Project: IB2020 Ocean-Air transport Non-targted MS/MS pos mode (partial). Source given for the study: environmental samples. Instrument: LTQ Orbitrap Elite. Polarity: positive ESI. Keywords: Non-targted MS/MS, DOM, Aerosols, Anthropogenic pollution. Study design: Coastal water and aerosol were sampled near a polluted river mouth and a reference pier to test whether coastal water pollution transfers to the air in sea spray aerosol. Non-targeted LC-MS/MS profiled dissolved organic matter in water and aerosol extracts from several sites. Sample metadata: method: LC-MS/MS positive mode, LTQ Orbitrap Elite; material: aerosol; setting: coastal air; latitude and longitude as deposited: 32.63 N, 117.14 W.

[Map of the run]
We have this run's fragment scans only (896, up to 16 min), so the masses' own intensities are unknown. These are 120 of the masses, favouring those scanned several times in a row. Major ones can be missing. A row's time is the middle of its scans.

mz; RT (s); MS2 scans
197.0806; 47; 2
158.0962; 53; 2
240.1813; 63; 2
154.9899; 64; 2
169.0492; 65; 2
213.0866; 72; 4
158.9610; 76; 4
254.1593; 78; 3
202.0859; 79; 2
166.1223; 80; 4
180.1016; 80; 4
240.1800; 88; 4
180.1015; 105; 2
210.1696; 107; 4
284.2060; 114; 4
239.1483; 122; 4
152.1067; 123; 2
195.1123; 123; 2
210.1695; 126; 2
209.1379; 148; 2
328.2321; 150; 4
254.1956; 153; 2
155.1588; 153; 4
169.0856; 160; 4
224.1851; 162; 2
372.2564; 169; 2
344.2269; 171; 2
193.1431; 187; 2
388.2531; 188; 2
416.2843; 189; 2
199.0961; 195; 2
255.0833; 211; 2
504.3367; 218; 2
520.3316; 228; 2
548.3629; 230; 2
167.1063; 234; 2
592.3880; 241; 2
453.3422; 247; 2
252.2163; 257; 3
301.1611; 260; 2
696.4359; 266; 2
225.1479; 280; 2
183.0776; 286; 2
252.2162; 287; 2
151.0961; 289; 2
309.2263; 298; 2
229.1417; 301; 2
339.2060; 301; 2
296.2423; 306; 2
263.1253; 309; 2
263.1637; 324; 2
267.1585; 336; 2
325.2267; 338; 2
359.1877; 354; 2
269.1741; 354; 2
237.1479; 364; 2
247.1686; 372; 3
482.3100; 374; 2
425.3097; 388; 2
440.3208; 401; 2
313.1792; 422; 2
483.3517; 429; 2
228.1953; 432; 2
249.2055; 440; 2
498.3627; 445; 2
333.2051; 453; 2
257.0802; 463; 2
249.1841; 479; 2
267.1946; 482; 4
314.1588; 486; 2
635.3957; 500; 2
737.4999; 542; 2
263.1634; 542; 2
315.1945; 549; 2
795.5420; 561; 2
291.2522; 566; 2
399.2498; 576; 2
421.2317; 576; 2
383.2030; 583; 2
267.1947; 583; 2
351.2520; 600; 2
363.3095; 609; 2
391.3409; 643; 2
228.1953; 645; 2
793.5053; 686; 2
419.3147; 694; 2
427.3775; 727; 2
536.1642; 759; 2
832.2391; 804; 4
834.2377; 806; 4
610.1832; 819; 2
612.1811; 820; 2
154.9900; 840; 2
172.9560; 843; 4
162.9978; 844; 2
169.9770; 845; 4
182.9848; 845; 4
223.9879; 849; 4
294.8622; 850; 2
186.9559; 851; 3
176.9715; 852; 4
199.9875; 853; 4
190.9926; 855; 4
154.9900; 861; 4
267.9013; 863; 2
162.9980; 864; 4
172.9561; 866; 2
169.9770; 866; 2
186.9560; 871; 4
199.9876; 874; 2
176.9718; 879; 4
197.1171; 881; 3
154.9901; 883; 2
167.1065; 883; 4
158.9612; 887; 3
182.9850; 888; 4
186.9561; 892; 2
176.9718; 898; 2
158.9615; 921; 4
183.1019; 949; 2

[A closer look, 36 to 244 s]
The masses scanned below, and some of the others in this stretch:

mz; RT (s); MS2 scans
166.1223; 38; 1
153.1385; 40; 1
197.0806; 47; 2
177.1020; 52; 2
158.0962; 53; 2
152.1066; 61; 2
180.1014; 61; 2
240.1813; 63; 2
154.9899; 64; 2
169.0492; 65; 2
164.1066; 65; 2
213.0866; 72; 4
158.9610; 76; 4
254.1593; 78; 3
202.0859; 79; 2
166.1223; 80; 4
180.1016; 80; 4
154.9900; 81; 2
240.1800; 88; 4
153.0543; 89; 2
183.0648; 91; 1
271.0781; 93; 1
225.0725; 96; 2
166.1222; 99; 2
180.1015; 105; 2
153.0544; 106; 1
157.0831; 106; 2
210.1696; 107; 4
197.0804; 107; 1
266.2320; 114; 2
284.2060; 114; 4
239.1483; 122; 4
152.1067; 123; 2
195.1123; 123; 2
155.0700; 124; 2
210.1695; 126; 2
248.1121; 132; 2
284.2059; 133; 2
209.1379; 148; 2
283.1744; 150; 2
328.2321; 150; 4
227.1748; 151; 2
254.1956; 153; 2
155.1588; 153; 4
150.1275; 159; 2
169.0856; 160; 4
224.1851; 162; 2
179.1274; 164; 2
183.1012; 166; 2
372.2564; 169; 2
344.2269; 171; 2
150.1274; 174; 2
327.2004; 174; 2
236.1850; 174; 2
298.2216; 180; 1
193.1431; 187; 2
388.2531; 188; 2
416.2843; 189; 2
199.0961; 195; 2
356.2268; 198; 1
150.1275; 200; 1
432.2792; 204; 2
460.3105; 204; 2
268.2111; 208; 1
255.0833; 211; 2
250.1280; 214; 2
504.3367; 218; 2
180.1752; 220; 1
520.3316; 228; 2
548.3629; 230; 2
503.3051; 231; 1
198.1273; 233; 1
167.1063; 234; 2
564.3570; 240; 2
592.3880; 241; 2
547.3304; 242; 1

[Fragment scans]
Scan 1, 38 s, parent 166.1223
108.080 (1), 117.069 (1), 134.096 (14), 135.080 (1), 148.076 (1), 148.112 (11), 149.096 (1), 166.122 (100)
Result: Composition C10H16NO+; not identified further. A better scan would help confirm this.
Annotated peaks: m/z 166.122 C10H16NO+ (precursor); m/z 149.096 C10H13O+ (loss of NH3); m/z 148.112 C10H14N+ (loss of H2O); m/z 135.080 C9H11O+ (loss of CH5N); m/z 134.096 C9H12N+ (loss of CH4O); m/z 117.069 C9H9+; m/z 108.080 C7H10N+ (loss of C3H6O)

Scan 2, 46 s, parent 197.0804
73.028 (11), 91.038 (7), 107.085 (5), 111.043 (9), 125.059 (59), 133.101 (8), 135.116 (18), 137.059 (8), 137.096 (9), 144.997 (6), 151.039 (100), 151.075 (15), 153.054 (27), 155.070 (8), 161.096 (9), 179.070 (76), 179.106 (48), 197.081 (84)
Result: Ion C10H13O4+, likely [M+H]+ of C10H12O4; structure open.
Annotated peaks: m/z 197.081 C10H13O4+ (precursor); m/z 179.070 C10H11O3+ (loss of H2O); m/z 155.070 C8H11O3+ (loss of C2H2O); m/z 153.054 C8H9O3+ (loss of C2H4O); m/z 151.075 C9H11O2+ (loss of CH2O2); m/z 151.039 C8H7O3+ (loss of C2H6O); m/z 137.059 C8H9O2+ (loss of C2H4O2); m/z 125.059 C7H9O2+ (loss of C3H4O2); m/z 111.043 C6H7O2+ (loss of C4H6O2); m/z 107.085 C8H11+ (loss of C2H2O4); m/z 91.038 C3H7O3+ (loss of C7H6O); m/z 73.028 C3H5O2+ (loss of C7H8O2)

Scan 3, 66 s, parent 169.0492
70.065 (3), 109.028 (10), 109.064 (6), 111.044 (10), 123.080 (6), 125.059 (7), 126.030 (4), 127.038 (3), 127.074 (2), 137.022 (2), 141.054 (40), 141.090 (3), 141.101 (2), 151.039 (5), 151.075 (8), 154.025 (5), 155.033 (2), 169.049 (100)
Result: Ion C8H9O4+, likely [M+H]+ of C8H8O4; structure open.
Annotated peaks: m/z 169.049 C8H9O4+ (precursor); m/z 155.033 C7H7O4+ (loss of CH2); m/z 154.025 C7H6O4+•; m/z 151.039 C8H7O3+ (loss of H2O); m/z 141.054 C7H9O3+ (loss of CO); m/z 137.022 C7H5O3+ (loss of CH4O); m/z 127.038 C6H7O3+ (loss of C2H2O); m/z 126.030 C6H6O3+•; m/z 125.059 C7H9O2+ (loss of CO2); m/z 111.044 C6H7O2+ (loss of C2H2O2); m/z 109.028 C6H5O2+ (loss of C2H4O2)

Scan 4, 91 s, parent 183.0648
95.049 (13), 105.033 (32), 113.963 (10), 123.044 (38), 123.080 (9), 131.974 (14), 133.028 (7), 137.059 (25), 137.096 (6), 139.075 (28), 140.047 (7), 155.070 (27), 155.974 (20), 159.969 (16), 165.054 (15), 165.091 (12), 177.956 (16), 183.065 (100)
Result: Ion C9H11O4+, likely [M+H]+ of C9H10O4; structure open.
Annotated peaks: m/z 183.065 C9H11O4+ (precursor); m/z 165.054 C9H9O3+ (loss of H2O); m/z 155.070 C8H11O3+ (loss of CO); m/z 140.047 C7H8O3+•; m/z 139.075 C8H11O2+ (loss of CO2); m/z 137.059 C8H9O2+ (loss of CH2O2); m/z 133.028 C8H5O2+; m/z 123.044 C7H7O2+ (loss of C2H4O2); m/z 105.033 C7H5O+ (loss of C2H6O3); m/z 95.049 C6H7O+ (loss of C3H4O3)

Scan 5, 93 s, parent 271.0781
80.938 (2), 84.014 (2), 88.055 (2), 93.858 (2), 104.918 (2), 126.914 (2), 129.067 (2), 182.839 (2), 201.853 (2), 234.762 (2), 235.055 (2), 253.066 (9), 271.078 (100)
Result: Mass differences fit H2O to 253.066. Ranked ion formulas (unconfirmed): C10H16NaO7+, score 0.20.

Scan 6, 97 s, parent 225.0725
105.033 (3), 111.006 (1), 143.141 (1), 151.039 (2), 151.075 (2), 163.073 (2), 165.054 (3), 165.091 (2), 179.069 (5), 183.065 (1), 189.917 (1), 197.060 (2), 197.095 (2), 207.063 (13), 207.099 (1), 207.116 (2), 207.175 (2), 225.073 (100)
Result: Ion C9H14NaO5+, likely [M+Na]+ of C9H14O5; structure open.
Annotated peaks: m/z 225.073 C9H14NaO5+ (precursor); m/z 207.063 C9H12NaO4+ (loss of H2O); m/z 183.065 C9H11O4+; m/z 165.054 C9H9O3+; m/z 163.073 C8H12NaO2+ (loss of CH2O3); m/z 151.075 C9H11O2+; m/z 151.039 C8H7O3+; m/z 105.033 C7H5O+

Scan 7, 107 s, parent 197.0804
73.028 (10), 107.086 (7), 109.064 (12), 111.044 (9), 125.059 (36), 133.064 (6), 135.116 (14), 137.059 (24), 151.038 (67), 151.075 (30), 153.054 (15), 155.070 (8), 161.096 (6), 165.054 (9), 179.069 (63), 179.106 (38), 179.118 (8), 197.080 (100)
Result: Ion C10H13O4+, likely [M+H]+ of C10H12O4; structure open.
Annotated peaks: m/z 197.080 C10H13O4+ (precursor); m/z 179.069 C10H11O3+ (loss of H2O); m/z 165.054 C9H9O3+ (loss of CH4O); m/z 155.070 C8H11O3+ (loss of C2H2O); m/z 153.054 C8H9O3+ (loss of C2H4O); m/z 151.075 C9H11O2+ (loss of CH2O2); m/z 151.038 C8H7O3+ (loss of C2H6O); m/z 137.059 C8H9O2+ (loss of C2H4O2); m/z 133.064 C9H9O+ (loss of CH2O2 + H2O); m/z 125.059 C7H9O2+ (loss of C3H4O2); m/z 111.044 C6H7O2+ (loss of C4H6O2); m/z 109.064 C7H9O+ (loss of C3H4O3); m/z 107.086 C8H11+ (loss of C2H2O4); m/z 73.028 C3H5O2+ (loss of C7H8O2)

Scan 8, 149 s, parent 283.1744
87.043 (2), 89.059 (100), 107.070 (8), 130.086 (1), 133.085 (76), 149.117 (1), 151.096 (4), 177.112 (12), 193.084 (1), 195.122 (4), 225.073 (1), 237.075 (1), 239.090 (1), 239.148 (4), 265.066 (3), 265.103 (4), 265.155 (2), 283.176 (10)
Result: Neutral formula C12H26O7 ([M+H]+); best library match Hexaethylene glycol, SMILES OCCOCCOCCOCCOCCOCCO. Class: Organic oxygen compounds / Organooxygen compounds.
Annotated peaks: m/z 283.176 C12H27O7+ (precursor); m/z 239.148 C10H23O6+ (loss of C2H4O); m/z 195.122 C8H19O5+ (*OCCOCCOCCOCCO); m/z 177.112 C8H17O4+ (*CCOCCOCCOCCO); m/z 151.096 C6H15O4+ (*OCCOCCOCCO); m/z 133.085 C6H13O3+ (*CCOCCOCCO); m/z 89.059 C4H9O2+ (*CCOCCO); m/z 87.043 C4H7O2+

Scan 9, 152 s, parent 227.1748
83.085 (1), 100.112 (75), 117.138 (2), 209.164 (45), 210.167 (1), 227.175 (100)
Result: Composition C12H23N2O2+; not identified further.
Annotated peaks: m/z 227.175 C12H23N2O2+ (precursor); m/z 209.164 C12H21N2O+ (loss of H2O); m/z 100.112 C6H14N+ (loss of C6H9NO2)

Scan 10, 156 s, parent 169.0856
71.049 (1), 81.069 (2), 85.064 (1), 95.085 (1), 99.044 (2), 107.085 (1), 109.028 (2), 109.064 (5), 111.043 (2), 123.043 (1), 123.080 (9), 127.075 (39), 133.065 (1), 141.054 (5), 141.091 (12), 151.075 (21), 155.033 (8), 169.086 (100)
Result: Ion C9H13O3+, likely [M+H]+ of C9H12O3; structure open.
Possible structures for C9H12O3 [M+H]+ (probability): 3-methyl-4,7-dioxooct-2-enal, CC(=O)CCC(=O)C(C)=CC=O, p=0.06; 3-acetyl-4-methylhex-3-ene-2,5-dione, CC(=O)C(C)=C(C(C)=O)C(C)=O, p=0.05; 4-acetylhept-3-ene-2,6-dione, CC(=O)C=C(CC(C)=O)C(C)=O, p=0.04; CC(=O)C1=C(C)OC2OCCC12, p=0.04; other, p=0.81
Annotated peaks: m/z 169.086 C9H13O3+ (precursor); m/z 151.075 C9H11O2+ (loss of H2O); m/z 141.091 C8H13O2+ (loss of CO); m/z 141.054 C7H9O3+ (loss of C2H4); m/z 127.075 C7H11O2+ (loss of C2H2O); m/z 123.080 C8H11O+ (loss of CH2O2); m/z 111.043 C6H7O2+ (loss of C3H6O); m/z 109.064 C7H9O+ (loss of C2H4O2); m/z 99.044 C5H7O2+ (loss of C4H6O); m/z 81.069 C6H9+ (loss of C3H4O3)

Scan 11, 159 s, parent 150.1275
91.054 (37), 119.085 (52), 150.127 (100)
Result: Composition C10H16N+; not identified further. Likely class: Benzene and substituted derivatives.
Annotated peaks: m/z 150.127 C10H16N+ (precursor); m/z 119.085 C9H11+ (loss of CH5N); m/z 91.054 C7H7+ (loss of C3H9N)

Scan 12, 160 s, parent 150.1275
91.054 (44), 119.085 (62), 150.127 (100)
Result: Composition C10H16N+; not identified further. Likely class: Benzene and substituted derivatives.
Annotated peaks: m/z 150.127 C10H16N+ (precursor); m/z 119.085 C9H11+ (loss of CH5N); m/z 91.054 C7H7+ (loss of C3H9N)

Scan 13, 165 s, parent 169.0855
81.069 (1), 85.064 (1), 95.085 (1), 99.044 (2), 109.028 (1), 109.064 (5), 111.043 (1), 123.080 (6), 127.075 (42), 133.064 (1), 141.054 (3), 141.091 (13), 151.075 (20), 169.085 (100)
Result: Ion C9H13O3+, likely [M+H]+ of C9H12O3; structure open.
Possible structures for C9H12O3 [M+H]+ (probability): 3-methyl-4,7-dioxooct-2-enal, CC(=O)CCC(=O)C(C)=CC=O, p=0.06; 3-acetyl-4-methylhex-3-ene-2,5-dione, CC(=O)C(C)=C(C(C)=O)C(C)=O, p=0.05; 4-acetylhept-3-ene-2,6-dione, CC(=O)C=C(CC(C)=O)C(C)=O, p=0.04; CC(=O)C1=C(C)OC2OCCC12, p=0.04; other, p=0.81
Annotated peaks: m/z 169.085 C9H13O3+ (precursor); m/z 151.075 C9H11O2+ (loss of H2O); m/z 141.091 C8H13O2+ (loss of CO); m/z 141.054 C7H9O3+ (loss of C2H4); m/z 127.075 C7H11O2+ (loss of C2H2O); m/z 123.080 C8H11O+ (loss of CH2O2); m/z 109.064 C7H9O+ (loss of C2H4O2); m/z 99.044 C5H7O2+ (loss of C4H6O)

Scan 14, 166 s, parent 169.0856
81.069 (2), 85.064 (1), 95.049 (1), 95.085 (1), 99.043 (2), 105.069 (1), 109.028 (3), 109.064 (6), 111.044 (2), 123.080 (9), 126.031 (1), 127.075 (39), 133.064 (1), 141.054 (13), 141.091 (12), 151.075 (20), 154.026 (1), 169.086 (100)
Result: Ion C9H13O3+, likely [M+H]+ of C9H12O3; structure open.
Possible structures for C9H12O3 [M+H]+ (probability): 3-methyl-2-(3-oxobutyl)-2H-furan-5-one, CC(=O)CCC1OC(=O)C=C1C, p=0.11; 3,5-dimethyl-5-(2-oxopropyl)furan-2-one, CC(=O)CC1(C)C=C(C)C(=O)O1, p=0.04; 8-oxaspiro[4.5]decane-7,9-dione, O=C1CC2(CCCC2)CC(=O)O1, p=0.03; other, p=0.82
Annotated peaks: m/z 169.086 C9H13O3+ (precursor); m/z 151.075 C9H11O2+ (loss of H2O); m/z 141.091 C8H13O2+ (loss of CO); m/z 141.054 C7H9O3+ (loss of C2H4); m/z 127.075 C7H11O2+ (loss of C2H2O); m/z 123.080 C8H11O+ (loss of CH2O2); m/z 111.044 C6H7O2+ (loss of C3H6O); m/z 109.064 C7H9O+ (loss of C2H4O2); m/z 109.028 C6H5O2+ (loss of C3H8O); m/z 99.043 C5H7O2+ (loss of C4H6O); m/z 81.069 C6H9+ (loss of C3H4O3)

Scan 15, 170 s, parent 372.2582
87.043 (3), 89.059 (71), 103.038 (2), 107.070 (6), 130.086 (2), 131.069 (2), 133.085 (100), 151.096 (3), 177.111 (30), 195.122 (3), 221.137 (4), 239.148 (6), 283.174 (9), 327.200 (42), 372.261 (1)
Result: Ion C16H38NO8+, likely [M+NH4]+ of C16H34O8; structure open. Likely class: Organooxygen compounds.
Possible structures for C16H34O8 [M+NH4]+ (probability): CCOCCOCCOCCOCCOCCOCCOCCO, p=0.20; other, p=0.80
Annotated peaks: m/z 372.261 C16H38NO8+ (precursor); m/z 327.200 C14H31O8+ (loss of C2H7N); m/z 283.174 C12H27O7+ (loss of C4H11NO); m/z 239.148 C10H23O6+ (loss of C6H15NO2); m/z 177.111 C8H17O4+; m/z 133.085 C6H13O3+; m/z 107.070 C4H11O3+; m/z 89.059 C4H9O2+

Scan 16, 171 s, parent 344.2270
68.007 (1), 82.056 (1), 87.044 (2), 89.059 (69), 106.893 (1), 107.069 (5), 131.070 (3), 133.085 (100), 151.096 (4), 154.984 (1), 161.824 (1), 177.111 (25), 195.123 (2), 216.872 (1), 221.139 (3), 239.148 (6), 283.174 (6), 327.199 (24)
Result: [M+NH4]+ of C14H30O8: heptaethylene glycol, OCCOCCOCCOCCOCCOCCOCCO. Likely class: Organooxygen compounds.
Possible structures for C14H30O8 [M+NH4]+ (probability): heptaethylene glycol, OCCOCCOCCOCCOCCOCCOCCO, p=0.95; other, p=0.05
Annotated peaks: m/z 327.199 C14H31O8+ (loss of NH3); m/z 283.174 C12H27O7+ (*OCCOCCOCCOCCOCCOCCO); m/z 239.148 C10H23O6+ (*OCCOCCOCCOCCOCCO); m/z 177.111 C8H17O4+ (*CCOCCOCCOCCO); m/z 133.085 C6H13O3+ (*CCOCCOCCO); m/z 107.069 C4H11O3+ (*OCCOCCO); m/z 89.059 C4H9O2+ (*CCOCCO)

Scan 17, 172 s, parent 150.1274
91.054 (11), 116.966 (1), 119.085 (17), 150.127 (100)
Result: Composition C10H16N+; not identified further. Likely class: Benzene and substituted derivatives.
Annotated peaks: m/z 150.127 C10H16N+ (precursor); m/z 119.085 C9H11+ (loss of CH5N); m/z 91.054 C7H7+ (loss of C3H9N)

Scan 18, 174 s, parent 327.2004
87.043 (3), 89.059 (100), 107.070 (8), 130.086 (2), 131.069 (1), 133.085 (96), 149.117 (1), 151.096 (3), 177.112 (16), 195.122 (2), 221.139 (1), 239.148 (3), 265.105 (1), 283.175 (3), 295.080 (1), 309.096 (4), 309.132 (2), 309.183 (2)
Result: Comes out with scan 16, and the two masses fit one molecule, C14H30O8, as [M+NH4]+ there and [M+H]+ here. That would make the ion C14H31O8+.
Annotated peaks: m/z 177.112 C8H17O4+ (loss of C6H14O4); m/z 133.085 C6H13O3+ (loss of C8H18O5); m/z 107.070 C4H11O3+; m/z 89.059 C4H9O2+

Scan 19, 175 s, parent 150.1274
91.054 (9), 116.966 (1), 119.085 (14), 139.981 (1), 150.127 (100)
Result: Composition C10H16N+; not identified further. Likely class: Benzene and substituted derivatives.
Annotated peaks: m/z 150.127 C10H16N+ (precursor); m/z 119.085 C9H11+ (loss of CH5N); m/z 91.054 C7H7+ (loss of C3H9N)

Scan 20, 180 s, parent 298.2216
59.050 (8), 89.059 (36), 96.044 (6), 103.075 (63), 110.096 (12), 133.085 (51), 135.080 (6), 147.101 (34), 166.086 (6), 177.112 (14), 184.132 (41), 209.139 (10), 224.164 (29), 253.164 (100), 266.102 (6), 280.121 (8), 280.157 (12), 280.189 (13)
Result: Composition C13H32NO6+; not identified further. Likely class: Organooxygen compounds.
Annotated peaks: m/z 253.164 C11H25O6+ (loss of C2H7N); m/z 184.132 C10H18NO2+; m/z 147.101 C7H15O3+; m/z 135.080 C9H11O+; m/z 133.085 C6H13O3+; m/z 103.075 C5H11O2+; m/z 89.059 C4H9O2+; m/z 59.050 C3H7O+

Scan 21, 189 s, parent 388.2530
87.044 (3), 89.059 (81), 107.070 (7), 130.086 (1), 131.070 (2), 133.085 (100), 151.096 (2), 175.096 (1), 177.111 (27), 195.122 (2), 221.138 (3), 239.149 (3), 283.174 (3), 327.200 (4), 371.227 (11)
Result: [M+NH4]+ of C16H34O9: Octaethylene glycol, OCCOCCOCCOCCOCCOCCOCCOCCO. Likely class: Organooxygen compounds.
Possible structures for C16H34O9 [M+NH4]+ (probability): Octaethylene glycol, OCCOCCOCCOCCOCCOCCOCCOCCO, p=0.90; other, p=0.10
Annotated peaks: m/z 371.227 C16H35O9+ (loss of NH3); m/z 177.111 C8H17O4+ (*CCOCCOCCOCCO); m/z 133.085 C6H13O3+ (*CCOCCOCCO); m/z 107.070 C4H11O3+ (*OCCOCCO); m/z 89.059 C4H9O2+ (*CCOCCO)

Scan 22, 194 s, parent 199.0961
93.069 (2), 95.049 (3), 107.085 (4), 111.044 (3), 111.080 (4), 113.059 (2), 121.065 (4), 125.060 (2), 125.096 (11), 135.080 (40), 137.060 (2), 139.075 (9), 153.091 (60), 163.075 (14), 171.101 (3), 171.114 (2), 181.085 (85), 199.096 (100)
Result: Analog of Terrein (CC=CC1=CC(=O)C(O)C1O); mass difference +44.0262, +C2H4O. Likely C10H14O4, observed as [M+H]+. The formula is firmer than the structure.
Annotated peaks: m/z 199.096 C10H15O4+ (precursor); m/z 181.085 C10H13O3+ (loss of H2O); m/z 171.101 C9H15O3+ (loss of CO); m/z 163.075 C10H11O2+ (loss of 2 H2O); m/z 153.091 C9H13O2+ (loss of CH2O2); m/z 139.075 C8H11O2+ (loss of C2H4O2); m/z 137.060 C8H9O2+ (loss of C2H6O2); m/z 135.080 C9H11O+ (loss of CH2O2 + H2O); m/z 125.096 C8H13O+ (loss of C2H2O3); m/z 111.044 C6H7O2+ (loss of C4H8O2); m/z 95.049 C6H7O+ (loss of C4H8O3); m/z 93.069 C7H9+ (loss of C3H6O4)

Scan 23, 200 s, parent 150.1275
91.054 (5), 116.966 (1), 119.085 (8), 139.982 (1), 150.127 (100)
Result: Composition C10H16N+; not identified further. Likely class: Benzene and substituted derivatives.
Annotated peaks: m/z 150.127 C10H16N+ (precursor); m/z 119.085 C9H11+ (loss of CH5N); m/z 91.054 C7H7+ (loss of C3H9N)

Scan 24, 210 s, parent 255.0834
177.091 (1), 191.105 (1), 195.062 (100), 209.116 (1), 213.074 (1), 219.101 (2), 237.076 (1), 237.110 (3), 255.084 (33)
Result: Ion C10H16NaO6+, likely [M+Na]+ of C10H16O6; structure open.
Possible structures for C10H16O6 [M+Na]+ (probability): 4-acetyloxyoctanedioic acid, CC(=O)OC(CCCC(=O)O)CCC(=O)O, p=0.09; 3-(2-acetyloxypropan-2-yl)pentanedioic acid, CC(=O)OC(C)(C)C(CC(=O)O)CC(=O)O, p=0.04; other, p=0.87
Annotated peaks: m/z 255.084 C10H16NaO6+ (precursor); m/z 195.062 C8H12NaO4+ (loss of C2H4O2)

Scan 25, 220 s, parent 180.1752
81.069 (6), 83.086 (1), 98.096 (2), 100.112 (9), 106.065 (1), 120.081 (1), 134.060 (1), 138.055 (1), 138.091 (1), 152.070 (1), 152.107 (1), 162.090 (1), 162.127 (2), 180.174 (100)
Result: Low-mass fragments fit 100.112 C6H14N+, 98.096 C6H12N+, 83.086 C6H11+, 81.069 C6H9+.

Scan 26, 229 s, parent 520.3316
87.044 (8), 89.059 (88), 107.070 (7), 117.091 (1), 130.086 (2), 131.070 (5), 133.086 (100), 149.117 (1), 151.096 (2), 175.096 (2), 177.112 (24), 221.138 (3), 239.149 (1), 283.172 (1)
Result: Neutral formula C22H46O12 ([M+NH4]+); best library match undecaethylene glycol, SMILES OCCOCCOCCOCCOCCOCCOCCOCCOCCOCCOCCO. Class: Organic oxygen compounds > Organooxygen compounds.
Annotated peaks: m/z 221.138 C10H21O5+ (*CCOCCOCCOCCOCCO); m/z 177.112 C8H17O4+ (*CCOCCOCCOCCO); m/z 175.096 C8H15O4+; m/z 133.086 C6H13O3+ (*CCOCCOCCO); m/z 131.070 C6H11O3+; m/z 89.059 C4H9O2+ (*CCOCCO); m/z 87.044 C4H7O2+

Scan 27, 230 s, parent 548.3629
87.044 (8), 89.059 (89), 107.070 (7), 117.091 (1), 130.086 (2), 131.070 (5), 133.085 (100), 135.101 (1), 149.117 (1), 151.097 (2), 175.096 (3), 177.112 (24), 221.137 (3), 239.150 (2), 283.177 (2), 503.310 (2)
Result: Ion C24H54NO12+, likely [M+NH4]+ of C24H50O12; structure open. Likely class: Organooxygen compounds.
Possible structures for C24H50O12 [M+NH4]+ (probability): CCOCCOCCOCCOCCOCCOCCOCCOCCOCCOCCOCCO (in silico), p=0.13; other, p=0.87
Annotated peaks: m/z 177.112 C8H17O4+; m/z 133.085 C6H13O3+; m/z 131.070 C6H11O3+; m/z 107.070 C4H11O3+; m/z 89.059 C4H9O2+; m/z 87.044 C4H7O2+

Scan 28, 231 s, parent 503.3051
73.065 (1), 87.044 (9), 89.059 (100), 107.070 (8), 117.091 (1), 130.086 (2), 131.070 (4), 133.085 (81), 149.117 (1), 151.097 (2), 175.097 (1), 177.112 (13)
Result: Elutes with scan 26, and together they fit one molecule, C22H46O12, as [M+NH4]+ there and [M+H]+ here. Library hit: undecaethylene glycol; C22H46O12; [M+H]+; OCCOCCOCCOCCOCCOCCOCCOCCOCCOCCOCCO. Compound class: Organic oxygen compounds / Organooxygen compounds.
Annotated peaks: m/z 177.112 C8H17O4+ (*CCOCCOCCOCCO); m/z 175.097 C8H15O4+; m/z 133.085 C6H13O3+ (*CCOCCOCCO); m/z 131.070 C6H11O3+; m/z 117.091 C6H13O2+; m/z 107.070 C4H11O3+ (*OCCOCCO); m/z 89.059 C4H9O2+ (*CCOCCO); m/z 87.044 C4H7O2+

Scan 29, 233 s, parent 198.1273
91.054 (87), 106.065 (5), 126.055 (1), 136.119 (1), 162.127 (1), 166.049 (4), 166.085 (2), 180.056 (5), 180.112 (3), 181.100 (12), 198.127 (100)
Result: Composition C14H16N+; not identified further. Likely class: Benzene and substituted derivatives.
Annotated peaks: m/z 198.127 C14H16N+ (precursor); m/z 181.100 C14H13+ (loss of NH3); m/z 106.065 C7H8N+ (loss of C7H8); m/z 91.054 C7H7+ (loss of C7H9N)

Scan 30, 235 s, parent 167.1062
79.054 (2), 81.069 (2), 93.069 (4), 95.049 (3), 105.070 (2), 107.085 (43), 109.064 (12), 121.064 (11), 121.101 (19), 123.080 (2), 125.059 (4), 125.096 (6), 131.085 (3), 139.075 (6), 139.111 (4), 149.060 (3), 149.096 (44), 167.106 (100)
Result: Composition C10H15O2+; not identified further.
Annotated peaks: m/z 167.106 C10H15O2+ (precursor); m/z 149.096 C10H13O+ (loss of H2O); m/z 139.111 C9H15O+ (loss of CO); m/z 139.075 C8H11O2+ (loss of C2H4); m/z 131.085 C10H11+ (loss of 2 H2O); m/z 125.096 C8H13O+ (loss of C2H2O); m/z 125.059 C7H9O2+ (loss of C3H6); m/z 123.080 C8H11O+ (loss of C2H4O); m/z 121.101 C9H13+ (loss of CH2O2); m/z 121.064 C8H9O+ (loss of C2H6O); m/z 109.064 C7H9O+ (loss of C3H6O); m/z 107.085 C8H11+ (loss of C2H4O2); m/z 105.070 C8H9+ (loss of C2H6O2); m/z 95.049 C6H7O+ (loss of C4H8O); m/z 93.069 C7H9+ (loss of C3H6O2); m/z 81.069 C6H9+ (loss of C4H6O2); m/z 79.054 C6H7+ (loss of C4H8O2)

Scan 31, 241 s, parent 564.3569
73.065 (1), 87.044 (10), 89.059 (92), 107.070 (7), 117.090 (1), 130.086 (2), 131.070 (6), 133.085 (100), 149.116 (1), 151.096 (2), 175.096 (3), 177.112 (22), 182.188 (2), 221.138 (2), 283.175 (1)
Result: Tentative: dodecaethylene glycol (C24H50O13, [M+NH4]+), OCCOCCOCCOCCOCCOCCOCCOCCOCCOCCOCCOCCO, or a close isomer. Belongs to Organic oxygen compounds > Organooxygen compounds.
Annotated peaks: m/z 221.138 C10H21O5+; m/z 177.112 C8H17O4+; m/z 175.096 C8H15O4+; m/z 133.085 C6H13O3+; m/z 131.070 C6H11O3+; m/z 117.090 C6H13O2+; m/z 89.059 C4H9O2+; m/z 87.044 C4H7O2+; m/z 73.065 C4H9O+

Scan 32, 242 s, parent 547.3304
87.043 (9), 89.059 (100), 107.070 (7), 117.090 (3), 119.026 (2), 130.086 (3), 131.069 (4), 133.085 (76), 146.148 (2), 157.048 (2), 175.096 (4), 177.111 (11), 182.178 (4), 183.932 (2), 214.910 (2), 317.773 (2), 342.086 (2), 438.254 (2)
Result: Elutes with scan 31, and together they fit one molecule, C24H50O13, as [M+NH4]+ there and [M+H]+ here. Likely dodecaethylene glycol, OCCOCCOCCOCCOCCOCCOCCOCCOCCOCCOCCOCCO (C24H50O13, [M+H]+). Likely class: Organooxygen compounds.
Possible structures for C24H50O13 [M+H]+ (probability): dodecaethylene glycol, OCCOCCOCCOCCOCCOCCOCCOCCOCCOCCOCCOCCO, p=0.83; other, p=0.17
Annotated peaks: m/z 177.111 C8H17O4+ (*CCOCCOCCOCCO); m/z 133.085 C6H13O3+ (*CCOCCOCCO); m/z 107.070 C4H11O3+ (*OCCOCCO); m/z 89.059 C4H9O2+ (*CCOCCO); m/z 87.043 C4H7O2+

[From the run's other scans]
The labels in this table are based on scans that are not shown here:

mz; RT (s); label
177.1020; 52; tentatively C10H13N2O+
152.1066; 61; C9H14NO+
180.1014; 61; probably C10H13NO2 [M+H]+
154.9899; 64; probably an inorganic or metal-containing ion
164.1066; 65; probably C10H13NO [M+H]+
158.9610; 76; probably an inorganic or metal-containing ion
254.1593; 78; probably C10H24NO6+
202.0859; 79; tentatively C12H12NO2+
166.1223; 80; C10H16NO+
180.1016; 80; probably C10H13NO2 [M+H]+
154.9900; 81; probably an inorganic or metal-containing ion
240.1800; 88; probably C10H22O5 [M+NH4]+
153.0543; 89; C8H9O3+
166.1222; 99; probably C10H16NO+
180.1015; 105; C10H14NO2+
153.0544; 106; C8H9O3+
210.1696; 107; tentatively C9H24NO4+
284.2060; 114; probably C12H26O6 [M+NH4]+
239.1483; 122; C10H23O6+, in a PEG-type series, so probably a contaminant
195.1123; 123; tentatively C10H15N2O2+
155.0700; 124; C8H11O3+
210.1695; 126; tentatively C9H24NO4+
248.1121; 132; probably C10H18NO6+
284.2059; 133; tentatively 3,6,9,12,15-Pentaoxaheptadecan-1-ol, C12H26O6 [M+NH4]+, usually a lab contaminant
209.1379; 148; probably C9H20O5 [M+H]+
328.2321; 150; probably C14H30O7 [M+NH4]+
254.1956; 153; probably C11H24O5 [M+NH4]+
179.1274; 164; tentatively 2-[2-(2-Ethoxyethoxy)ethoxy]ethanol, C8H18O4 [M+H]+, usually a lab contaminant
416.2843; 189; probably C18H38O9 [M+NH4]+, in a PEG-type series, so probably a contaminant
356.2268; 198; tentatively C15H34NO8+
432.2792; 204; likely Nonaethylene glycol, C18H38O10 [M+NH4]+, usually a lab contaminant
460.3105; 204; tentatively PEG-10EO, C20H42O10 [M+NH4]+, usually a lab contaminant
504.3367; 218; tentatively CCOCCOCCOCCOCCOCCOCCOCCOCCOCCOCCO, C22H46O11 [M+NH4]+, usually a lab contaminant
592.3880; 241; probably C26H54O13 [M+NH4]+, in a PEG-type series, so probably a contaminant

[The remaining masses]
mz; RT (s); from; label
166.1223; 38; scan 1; probably C10H16NO+
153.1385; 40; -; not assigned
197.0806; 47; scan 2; probably C10H12O4 [M+H]+
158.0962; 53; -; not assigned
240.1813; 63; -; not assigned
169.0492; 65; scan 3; probably C8H8O4 [M+H]+
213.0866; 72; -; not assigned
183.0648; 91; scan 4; probably C9H10O4 [M+H]+
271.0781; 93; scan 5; not assigned
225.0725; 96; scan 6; probably C9H14O5 [M+Na]+
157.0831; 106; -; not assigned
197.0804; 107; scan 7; probably C10H12O4 [M+H]+
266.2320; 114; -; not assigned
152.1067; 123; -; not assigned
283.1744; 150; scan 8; putatively Hexaethylene glycol, C12H26O7 [M+H]+, usually a lab contaminant
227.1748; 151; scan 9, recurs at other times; C12H23N2O2+ (perhaps background, or a peak's tail)
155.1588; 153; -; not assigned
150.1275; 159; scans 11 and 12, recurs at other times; C10H16N+ (perhaps background, or a peak's tail)
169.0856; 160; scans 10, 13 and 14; probably C9H12O3 [M+H]+
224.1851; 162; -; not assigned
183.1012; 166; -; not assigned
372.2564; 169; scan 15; probably C16H34O8 [M+NH4]+
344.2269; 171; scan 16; heptaethylene glycol, C14H30O8 [M+NH4]+, usually a lab contaminant
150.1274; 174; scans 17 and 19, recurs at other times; C10H16N+ (perhaps background, or a peak's tail)
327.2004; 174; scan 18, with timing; probably [M+H]+ of the molecule that gives 344.2269 (heptaethylene glycol), usually a lab contaminant
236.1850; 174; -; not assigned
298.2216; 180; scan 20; C13H32NO6+
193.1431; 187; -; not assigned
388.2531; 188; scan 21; Octaethylene glycol, C16H34O9 [M+NH4]+, usually a lab contaminant
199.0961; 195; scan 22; probably C10H14O4 [M+H]+
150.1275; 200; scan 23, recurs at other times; C10H16N+ (perhaps background, or a peak's tail)
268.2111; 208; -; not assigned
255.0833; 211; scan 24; probably C10H16O6 [M+Na]+
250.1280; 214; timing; probably [M+NH4]+ of the molecule that gives 255.0833 (C10H16O6)
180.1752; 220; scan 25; not assigned
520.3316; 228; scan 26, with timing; probably [M+NH4]+ of the molecule that gives 503.3051 (putatively undecaethylene glycol), usually a lab contaminant
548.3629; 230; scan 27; probably C24H50O12 [M+NH4]+, in a PEG-type series, so probably a contaminant
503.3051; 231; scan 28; putatively undecaethylene glycol, C22H46O12 [M+H]+, usually a lab contaminant
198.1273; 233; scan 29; C14H16N+
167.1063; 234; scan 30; C10H15O2+
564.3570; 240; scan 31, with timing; probably [M+NH4]+ of the molecule that gives 547.3304 (likely dodecaethylene glycol), usually a lab contaminant
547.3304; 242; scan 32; likely dodecaethylene glycol, C24H50O13 [M+H]+, usually a lab contaminant

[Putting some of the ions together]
- At 171 s, 2 masses probably come from one molecule, heptaethylene glycol (C14H30O8), usually a lab contaminant: 344.2269 [M+NH4]+ and 327.2004 [M+H]+.
- At 211 s, 2 masses probably come from one molecule, C10H16O6: 255.0833 [M+Na]+ and 250.1280 [M+NH4]+.
- At 231 s, 2 masses probably come from one molecule, putatively undecaethylene glycol (C22H46O12), usually a lab contaminant: 503.3051 [M+H]+ and 520.3316 [M+NH4]+.
- At 242 s, 2 masses probably come from one molecule, likely dodecaethylene glycol (C24H50O13), usually a lab contaminant: 547.3304 [M+H]+ and 564.3570 [M+NH4]+.